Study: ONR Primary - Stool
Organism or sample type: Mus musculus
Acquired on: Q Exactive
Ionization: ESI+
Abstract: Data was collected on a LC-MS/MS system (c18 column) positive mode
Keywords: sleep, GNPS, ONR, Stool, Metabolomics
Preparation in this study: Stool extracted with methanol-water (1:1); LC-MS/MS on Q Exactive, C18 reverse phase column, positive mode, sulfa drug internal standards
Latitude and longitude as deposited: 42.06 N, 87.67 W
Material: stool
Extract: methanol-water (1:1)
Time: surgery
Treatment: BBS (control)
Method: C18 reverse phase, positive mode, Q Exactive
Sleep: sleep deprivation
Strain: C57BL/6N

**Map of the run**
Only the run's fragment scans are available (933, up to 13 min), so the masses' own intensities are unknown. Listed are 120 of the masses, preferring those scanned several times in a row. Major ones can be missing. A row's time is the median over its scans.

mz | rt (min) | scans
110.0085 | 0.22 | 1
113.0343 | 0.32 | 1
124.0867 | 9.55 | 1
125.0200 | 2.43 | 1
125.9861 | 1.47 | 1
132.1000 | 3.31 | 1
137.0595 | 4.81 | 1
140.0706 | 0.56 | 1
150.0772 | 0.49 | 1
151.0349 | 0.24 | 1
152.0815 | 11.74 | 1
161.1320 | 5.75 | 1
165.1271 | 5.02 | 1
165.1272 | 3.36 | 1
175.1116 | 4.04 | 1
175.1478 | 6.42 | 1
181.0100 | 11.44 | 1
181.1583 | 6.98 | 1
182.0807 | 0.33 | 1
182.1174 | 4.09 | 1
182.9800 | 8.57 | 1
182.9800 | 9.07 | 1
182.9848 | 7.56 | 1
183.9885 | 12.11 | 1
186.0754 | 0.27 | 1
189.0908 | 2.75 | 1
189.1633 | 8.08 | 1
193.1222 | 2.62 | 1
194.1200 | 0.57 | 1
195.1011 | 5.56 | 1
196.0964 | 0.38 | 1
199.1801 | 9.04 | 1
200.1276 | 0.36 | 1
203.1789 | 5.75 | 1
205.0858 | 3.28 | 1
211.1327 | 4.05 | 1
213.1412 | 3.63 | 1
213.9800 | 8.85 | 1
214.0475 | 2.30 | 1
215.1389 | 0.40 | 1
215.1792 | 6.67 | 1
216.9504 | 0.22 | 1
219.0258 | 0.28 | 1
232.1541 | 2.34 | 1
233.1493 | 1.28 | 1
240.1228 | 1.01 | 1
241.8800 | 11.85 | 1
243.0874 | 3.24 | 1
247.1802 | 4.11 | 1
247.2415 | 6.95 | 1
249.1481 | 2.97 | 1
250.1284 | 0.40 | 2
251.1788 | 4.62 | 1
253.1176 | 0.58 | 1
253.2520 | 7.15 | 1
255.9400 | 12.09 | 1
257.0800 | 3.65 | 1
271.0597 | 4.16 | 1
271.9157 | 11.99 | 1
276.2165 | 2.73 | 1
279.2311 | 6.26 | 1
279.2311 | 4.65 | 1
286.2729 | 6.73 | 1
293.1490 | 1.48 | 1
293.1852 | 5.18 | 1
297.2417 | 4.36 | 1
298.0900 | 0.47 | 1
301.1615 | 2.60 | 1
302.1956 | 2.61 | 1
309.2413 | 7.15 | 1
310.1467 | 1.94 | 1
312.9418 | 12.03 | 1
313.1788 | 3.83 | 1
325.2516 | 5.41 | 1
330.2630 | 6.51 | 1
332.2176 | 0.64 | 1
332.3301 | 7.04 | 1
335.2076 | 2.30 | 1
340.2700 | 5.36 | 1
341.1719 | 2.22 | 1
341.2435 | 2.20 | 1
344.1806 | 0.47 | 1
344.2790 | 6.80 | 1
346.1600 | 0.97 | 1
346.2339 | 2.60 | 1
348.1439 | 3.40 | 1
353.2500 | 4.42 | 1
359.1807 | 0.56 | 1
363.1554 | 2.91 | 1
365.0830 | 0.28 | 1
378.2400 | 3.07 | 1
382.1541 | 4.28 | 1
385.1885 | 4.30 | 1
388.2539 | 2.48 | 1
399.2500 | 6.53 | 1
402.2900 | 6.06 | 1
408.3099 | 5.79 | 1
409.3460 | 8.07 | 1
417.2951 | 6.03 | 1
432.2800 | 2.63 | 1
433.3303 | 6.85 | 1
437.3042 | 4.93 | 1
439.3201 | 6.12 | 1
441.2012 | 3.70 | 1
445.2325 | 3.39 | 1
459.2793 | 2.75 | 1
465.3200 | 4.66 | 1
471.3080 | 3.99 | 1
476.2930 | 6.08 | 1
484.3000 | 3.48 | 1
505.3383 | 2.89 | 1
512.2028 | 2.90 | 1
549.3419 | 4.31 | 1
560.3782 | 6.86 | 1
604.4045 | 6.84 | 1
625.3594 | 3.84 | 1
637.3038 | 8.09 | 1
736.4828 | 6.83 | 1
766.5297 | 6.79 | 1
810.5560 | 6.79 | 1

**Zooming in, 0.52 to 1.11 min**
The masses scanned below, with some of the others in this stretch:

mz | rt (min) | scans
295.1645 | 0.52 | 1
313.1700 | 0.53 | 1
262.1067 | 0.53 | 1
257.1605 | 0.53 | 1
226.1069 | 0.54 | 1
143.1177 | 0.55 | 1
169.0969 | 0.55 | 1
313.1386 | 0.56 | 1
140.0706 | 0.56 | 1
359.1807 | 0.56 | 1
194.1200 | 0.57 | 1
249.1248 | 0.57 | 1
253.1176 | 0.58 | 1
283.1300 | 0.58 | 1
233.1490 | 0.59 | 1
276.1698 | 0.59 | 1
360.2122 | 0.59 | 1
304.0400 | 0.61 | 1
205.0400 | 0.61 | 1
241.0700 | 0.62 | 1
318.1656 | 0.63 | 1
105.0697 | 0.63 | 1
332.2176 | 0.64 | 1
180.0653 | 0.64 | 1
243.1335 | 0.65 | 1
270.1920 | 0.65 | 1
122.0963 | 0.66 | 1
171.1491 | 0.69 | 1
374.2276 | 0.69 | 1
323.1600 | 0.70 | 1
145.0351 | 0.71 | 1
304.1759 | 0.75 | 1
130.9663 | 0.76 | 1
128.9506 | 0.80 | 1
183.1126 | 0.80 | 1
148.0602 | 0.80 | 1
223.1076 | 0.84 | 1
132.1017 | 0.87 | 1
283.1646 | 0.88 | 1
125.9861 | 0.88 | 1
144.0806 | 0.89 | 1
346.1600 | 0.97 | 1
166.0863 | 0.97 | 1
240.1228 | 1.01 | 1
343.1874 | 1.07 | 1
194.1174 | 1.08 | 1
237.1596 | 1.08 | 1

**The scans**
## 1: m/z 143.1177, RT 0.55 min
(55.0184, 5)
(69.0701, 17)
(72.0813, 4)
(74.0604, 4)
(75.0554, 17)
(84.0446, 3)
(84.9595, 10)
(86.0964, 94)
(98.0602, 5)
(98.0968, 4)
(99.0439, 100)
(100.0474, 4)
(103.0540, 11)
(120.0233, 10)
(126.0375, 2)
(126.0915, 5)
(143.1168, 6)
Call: Precursor loses C5H8 to 75.0554. C7H15N2O+; most likely C7H14N2O as [M+H]+. No structure assigned. (p = 0.88)

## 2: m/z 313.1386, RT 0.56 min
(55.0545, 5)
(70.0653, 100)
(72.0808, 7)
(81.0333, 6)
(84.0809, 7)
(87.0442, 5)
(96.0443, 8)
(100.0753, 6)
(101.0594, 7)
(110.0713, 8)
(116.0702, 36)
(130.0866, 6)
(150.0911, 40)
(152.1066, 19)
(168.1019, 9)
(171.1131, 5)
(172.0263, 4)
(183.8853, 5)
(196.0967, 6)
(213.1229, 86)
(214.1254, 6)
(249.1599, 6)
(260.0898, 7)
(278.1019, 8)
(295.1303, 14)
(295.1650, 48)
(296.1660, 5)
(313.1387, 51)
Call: Assigned ions: 213.1229 C10H17N2O3+, 150.0911 C9H12NO+, 116.0702 C5H10NO2+, 70.0653 C4H8N+. C14H21N2O6+; most likely C14H20N2O6 as [M+H]+. No structure assigned. (p = 0.82).
Chance of each structure for C14H20N2O6 [M+H]+:
O=C(O)CCC(=O)N1CCCC1C(=O)N1CCCC1C(=O)O (in silico), p=0.19
none of these, p=0.81

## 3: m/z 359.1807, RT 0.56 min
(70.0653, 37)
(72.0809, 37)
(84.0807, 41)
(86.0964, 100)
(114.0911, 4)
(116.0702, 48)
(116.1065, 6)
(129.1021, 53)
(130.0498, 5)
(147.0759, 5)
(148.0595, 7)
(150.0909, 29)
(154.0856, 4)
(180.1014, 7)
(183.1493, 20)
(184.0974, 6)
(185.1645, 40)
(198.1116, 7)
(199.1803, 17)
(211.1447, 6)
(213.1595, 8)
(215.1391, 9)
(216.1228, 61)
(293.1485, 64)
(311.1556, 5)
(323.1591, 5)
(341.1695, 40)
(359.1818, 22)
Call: Precursor loses H2O to 341.1695, C6H8O6 to 183.1493. Best ion formula, uncertain: C16H27N2O7+. A better scan would help confirm this. (p = 0.75)

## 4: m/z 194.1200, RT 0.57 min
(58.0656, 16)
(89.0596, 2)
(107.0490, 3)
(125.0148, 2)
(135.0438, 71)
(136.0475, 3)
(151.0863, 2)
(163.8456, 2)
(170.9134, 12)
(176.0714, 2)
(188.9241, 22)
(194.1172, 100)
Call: Assigned product ions: 135.0438 C8H7O2+, 107.0490 C7H7O+, 58.0656 C3H8N+. C11H16NO2+; most likely C11H15NO2 as [M+H]+. No structure assigned. (p = 0.89).
Chance of each structure for C11H15NO2 [M+H]+:
Butyl 4-aminobenzoate, CCCCOC(=O)c1ccc(N)cc1, p=0.30
pentyl pyridine-4-carboxylate, CCCCCOC(=O)c1ccncc1, p=0.07
none of these, p=0.63

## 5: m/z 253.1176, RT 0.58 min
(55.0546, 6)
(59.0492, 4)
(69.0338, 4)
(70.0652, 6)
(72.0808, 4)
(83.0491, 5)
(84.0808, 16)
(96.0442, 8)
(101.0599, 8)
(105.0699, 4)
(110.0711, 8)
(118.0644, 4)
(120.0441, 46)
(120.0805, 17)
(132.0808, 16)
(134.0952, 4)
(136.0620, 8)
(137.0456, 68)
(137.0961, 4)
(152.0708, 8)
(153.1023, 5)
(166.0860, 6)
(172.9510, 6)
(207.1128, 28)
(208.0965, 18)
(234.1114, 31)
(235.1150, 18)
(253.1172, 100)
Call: Precursor loses CH3NO to 208.0965, CH2O2 to 207.1128. Ion formula C12H17N2O4+; adduct and structure open. A better scan would help confirm this. (p = 0.95)

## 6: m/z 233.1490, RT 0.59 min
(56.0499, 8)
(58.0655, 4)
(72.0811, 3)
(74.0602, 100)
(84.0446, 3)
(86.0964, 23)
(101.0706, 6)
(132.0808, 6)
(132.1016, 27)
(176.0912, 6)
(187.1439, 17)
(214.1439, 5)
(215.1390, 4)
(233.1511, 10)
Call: Precursor loses CH2O2 to 187.1439. C10H21N2O4+; most likely C10H20N2O4 as [M+H]+. No structure assigned. (p = 0.99)

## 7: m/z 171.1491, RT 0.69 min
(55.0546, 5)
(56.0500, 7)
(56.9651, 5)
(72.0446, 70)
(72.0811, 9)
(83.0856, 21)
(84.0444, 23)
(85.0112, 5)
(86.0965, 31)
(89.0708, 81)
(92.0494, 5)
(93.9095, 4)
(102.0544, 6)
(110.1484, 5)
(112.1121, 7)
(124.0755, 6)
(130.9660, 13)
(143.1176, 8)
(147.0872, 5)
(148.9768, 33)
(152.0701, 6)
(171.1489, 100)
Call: Precursor loses C2H4 to 143.1176. C9H19N2O+; most likely C9H18N2O as [M+H]+. No structure assigned. A better scan would help confirm this. (p = 0.91).
Chance of each structure for C9H18N2O [M+H]+:
3-Cyclohexyl-1,1-dimethylurea, CN(C)C(=O)NC1CCCCC1, p=0.16
none of these, p=0.84

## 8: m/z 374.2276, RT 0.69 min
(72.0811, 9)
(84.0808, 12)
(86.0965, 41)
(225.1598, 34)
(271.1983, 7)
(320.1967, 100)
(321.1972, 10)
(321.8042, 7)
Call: Precursor loses 3 H2O to 320.1967. Ranked ion formulas (unconfirmed): C17H32N3O6+ 0.69. If right, neutral C17H31N3O6, [M+H]+. Under C17H32N3O6+: fragments: 320.1967 C17H26N3O3+, 225.1598 C12H21N2O2+, 86.0965 C5H12N+.

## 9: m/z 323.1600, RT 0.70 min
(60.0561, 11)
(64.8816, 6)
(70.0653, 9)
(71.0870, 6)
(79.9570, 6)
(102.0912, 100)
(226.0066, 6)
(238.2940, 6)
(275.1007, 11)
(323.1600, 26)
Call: Low-mass fragments fit 102.0912 C5H12NO+, 70.0653 C4H8N+. Ranked ion formulas (unconfirmed): C16H23N2O5+ 0.09.

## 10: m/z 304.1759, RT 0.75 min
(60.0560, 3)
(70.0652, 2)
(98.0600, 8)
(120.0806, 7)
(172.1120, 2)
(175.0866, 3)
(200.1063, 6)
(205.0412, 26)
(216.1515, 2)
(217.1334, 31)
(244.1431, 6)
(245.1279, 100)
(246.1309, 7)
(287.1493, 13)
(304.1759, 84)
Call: Precursor loses NH3 to 287.1493. Likely N=C(N)NCCCC1NC(=O)C(Cc2ccccc2)NC1=O or a close isomer (C15H21N5O2, [M+H]+). (p = 0.74) Class: Carboxylic acids and derivatives.

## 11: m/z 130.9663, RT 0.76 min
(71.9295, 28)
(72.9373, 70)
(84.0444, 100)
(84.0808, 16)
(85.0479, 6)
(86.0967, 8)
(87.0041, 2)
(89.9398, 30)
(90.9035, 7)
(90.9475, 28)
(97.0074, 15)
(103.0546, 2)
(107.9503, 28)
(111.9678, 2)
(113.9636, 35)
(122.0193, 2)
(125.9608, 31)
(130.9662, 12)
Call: Likely inorganic or metal-containing ion. (p = 0.80)

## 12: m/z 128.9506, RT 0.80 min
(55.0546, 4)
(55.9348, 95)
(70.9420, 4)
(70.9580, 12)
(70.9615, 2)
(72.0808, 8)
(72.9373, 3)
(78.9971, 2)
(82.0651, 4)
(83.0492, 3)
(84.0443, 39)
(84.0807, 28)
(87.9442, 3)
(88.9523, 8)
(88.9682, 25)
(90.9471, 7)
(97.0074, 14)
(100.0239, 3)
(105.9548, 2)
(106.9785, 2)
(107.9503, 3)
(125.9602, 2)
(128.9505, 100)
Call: Likely inorganic or metal-containing ion. (p = 0.80)

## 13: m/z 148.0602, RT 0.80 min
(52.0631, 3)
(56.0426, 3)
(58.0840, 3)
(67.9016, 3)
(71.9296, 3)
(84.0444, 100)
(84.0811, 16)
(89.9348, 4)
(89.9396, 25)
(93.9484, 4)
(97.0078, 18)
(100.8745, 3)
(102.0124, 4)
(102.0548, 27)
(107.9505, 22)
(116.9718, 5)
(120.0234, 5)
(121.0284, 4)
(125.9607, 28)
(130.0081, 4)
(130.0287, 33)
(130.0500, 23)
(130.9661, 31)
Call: Precursor loses H2O to 130.0500, CH2O2 to 102.0548, CH2O2 + H2O to 84.0444. Assigned ions: 130.0500 C5H8NO3+, 102.0548 C4H8NO2+, 84.0444 C4H6NO+. [M+H]+ of C5H9NO4, probably glutamic acid, NC(CCC(=O)O)C(=O)O.

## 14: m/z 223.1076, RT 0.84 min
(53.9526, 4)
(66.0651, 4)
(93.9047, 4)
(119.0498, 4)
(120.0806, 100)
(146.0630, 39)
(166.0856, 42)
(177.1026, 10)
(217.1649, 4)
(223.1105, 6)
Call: Likely Glycyl-phenylalanine, NCC(=O)NC(Cc1ccccc1)C(=O)O or a close isomer (C11H14N2O3, [M+H]+). (p = 0.90)

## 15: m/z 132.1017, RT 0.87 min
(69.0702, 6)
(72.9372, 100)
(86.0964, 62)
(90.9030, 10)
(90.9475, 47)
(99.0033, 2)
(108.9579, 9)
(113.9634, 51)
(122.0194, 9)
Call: Precursor loses CH2O2 to 86.0964. C6H14NO2+; most likely C6H13NO2 as [M+H]+. No structure assigned. Much of the strong signal is not assigned to this ion.

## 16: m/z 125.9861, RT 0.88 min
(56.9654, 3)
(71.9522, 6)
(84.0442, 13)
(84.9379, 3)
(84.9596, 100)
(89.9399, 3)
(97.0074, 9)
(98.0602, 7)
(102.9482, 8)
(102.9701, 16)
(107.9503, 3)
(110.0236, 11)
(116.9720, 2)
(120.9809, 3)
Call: Likely calcium adduct ion: CaC3H4NO2+. (p = 0.65)

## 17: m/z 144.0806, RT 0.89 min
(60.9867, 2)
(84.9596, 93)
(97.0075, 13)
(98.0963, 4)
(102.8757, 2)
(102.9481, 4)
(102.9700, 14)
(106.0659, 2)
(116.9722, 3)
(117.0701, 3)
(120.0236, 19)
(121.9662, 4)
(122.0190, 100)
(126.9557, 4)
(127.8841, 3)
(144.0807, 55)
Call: Best ion formula, uncertain: C10H10N+. The call may need more than this one scan. Much of the strong signal is not assigned to this ion.

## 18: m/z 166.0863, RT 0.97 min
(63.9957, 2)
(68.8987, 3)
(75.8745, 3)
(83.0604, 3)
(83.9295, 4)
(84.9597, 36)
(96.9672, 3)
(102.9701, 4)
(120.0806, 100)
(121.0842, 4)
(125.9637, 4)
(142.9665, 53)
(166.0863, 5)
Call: Precursor loses CH2O2 to 120.0806. Tentatively Phenylalanine, NC(Cc1ccccc1)C(=O)O or a related isomer (C9H11NO2, [M+H]+). (p = 0.68).
Chance of each structure for C9H11NO2 [M+H]+:
Phenylalanine, NC(Cc1ccccc1)C(=O)O, p=0.43
none of these, p=0.57

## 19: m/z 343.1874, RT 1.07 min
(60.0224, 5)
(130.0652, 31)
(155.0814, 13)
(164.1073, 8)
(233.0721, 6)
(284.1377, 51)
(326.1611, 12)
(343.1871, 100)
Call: Precursor loses NH3 to 326.1611. Tentatively NC(N)=NCCCC1NC(=O)C(Cc2c[nH]c3ccccc23)NC1=O or a related isomer (C17H22N6O2, [M+H]+). (p = 0.53)

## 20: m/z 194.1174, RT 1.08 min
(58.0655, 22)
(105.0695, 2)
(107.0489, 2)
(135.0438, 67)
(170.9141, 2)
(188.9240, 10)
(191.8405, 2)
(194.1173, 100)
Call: Precursor loses C3H9N to 135.0438. Peaks explained: 135.0438 C8H7O2+, 58.0655 C3H8N+. Tentatively (4-carboxyphenyl)methyl-trimethylazanium, C[N+](C)(C)Cc1ccc(C(=O)O)cc1 or a related isomer (C11H16NO2, [M]+). (p = 0.52).
Chance of each structure for C11H16NO2 [M]+:
(4-carboxyphenyl)methyl-trimethylazanium, C[N+](C)(C)Cc1ccc(C(=O)O)cc1, p=0.49
(3-carboxyphenyl)methyl-trimethylazanium, C[N+](C)(C)Cc1cccc(C(=O)O)c1, p=0.06
none of these, p=0.45

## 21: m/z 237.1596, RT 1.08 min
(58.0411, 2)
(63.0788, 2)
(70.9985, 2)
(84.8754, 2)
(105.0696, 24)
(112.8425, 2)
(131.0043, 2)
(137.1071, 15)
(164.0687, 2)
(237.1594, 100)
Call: Assigned ions: 137.1071 C8H13N2+, 105.0696 C8H9+. Best ion formula, uncertain: C13H21N2O2+. (p = 0.87)

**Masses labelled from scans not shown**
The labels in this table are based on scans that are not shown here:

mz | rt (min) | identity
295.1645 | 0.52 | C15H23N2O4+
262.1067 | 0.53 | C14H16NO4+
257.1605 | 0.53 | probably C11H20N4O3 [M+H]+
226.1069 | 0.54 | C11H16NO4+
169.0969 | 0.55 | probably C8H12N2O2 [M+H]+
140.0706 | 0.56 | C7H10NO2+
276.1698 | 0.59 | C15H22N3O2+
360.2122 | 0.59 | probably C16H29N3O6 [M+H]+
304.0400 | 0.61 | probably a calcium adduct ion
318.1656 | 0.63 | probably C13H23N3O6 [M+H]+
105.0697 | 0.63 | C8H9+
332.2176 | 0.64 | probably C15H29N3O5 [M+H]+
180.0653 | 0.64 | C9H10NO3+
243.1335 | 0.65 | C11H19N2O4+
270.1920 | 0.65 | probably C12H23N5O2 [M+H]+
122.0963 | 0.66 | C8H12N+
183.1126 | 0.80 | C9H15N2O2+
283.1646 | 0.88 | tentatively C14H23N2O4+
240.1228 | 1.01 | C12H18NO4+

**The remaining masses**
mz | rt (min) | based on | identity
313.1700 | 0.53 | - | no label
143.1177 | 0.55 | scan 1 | probably C7H14N2O [M+H]+
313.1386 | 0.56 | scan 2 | probably C14H20N2O6 [M+H]+
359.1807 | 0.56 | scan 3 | tentatively C16H27N2O7+
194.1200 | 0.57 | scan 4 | probably C11H15NO2 [M+H]+
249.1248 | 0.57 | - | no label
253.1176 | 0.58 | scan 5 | probably C12H17N2O4+
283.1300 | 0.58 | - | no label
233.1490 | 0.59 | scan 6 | probably C10H20N2O4 [M+H]+
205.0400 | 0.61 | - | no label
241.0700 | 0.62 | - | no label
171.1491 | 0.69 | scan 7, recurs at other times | probably C9H18N2O [M+H]+ (perhaps background, or a peak's tail)
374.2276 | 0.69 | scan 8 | no label
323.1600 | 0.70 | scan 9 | no label
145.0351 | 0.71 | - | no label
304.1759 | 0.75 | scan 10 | likely N=C(N)NCCCC1NC(=O)C(Cc2ccccc2)NC1=O or an isomer, C15H21N5O2 [M+H]+
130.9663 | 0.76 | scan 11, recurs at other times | probably an inorganic or metal-containing ion (perhaps background, or a peak's tail)
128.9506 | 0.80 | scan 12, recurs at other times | probably an inorganic or metal-containing ion (perhaps background, or a peak's tail)
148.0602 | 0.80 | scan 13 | likely glutamic acid, C5H9NO4 [M+H]+
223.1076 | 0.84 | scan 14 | likely Glycyl-phenylalanine or an isomer, C11H14N2O3 [M+H]+
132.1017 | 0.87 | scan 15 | probably C6H13NO2 [M+H]+ (the spectrum may be mixed)
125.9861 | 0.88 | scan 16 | probably a calcium adduct ion
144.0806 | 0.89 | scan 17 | tentatively C10H10N+ (the spectrum may be mixed)
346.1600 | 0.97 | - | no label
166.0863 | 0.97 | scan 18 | tentatively Phenylalanine or an isomer, C9H11NO2 [M+H]+
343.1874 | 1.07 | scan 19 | tentatively NC(N)=NCCCC1NC(=O)C(Cc2c[nH]c3ccccc23)NC1=O or an isomer, C17H22N6O2 [M+H]+
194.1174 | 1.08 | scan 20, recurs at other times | tentatively (4-carboxyphenyl)methyl-trimethylazanium or an isomer, C11H16NO2 [M]+, usually a lab contaminant (perhaps background, or a peak's tail)
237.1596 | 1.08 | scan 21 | tentatively C13H21N2O2+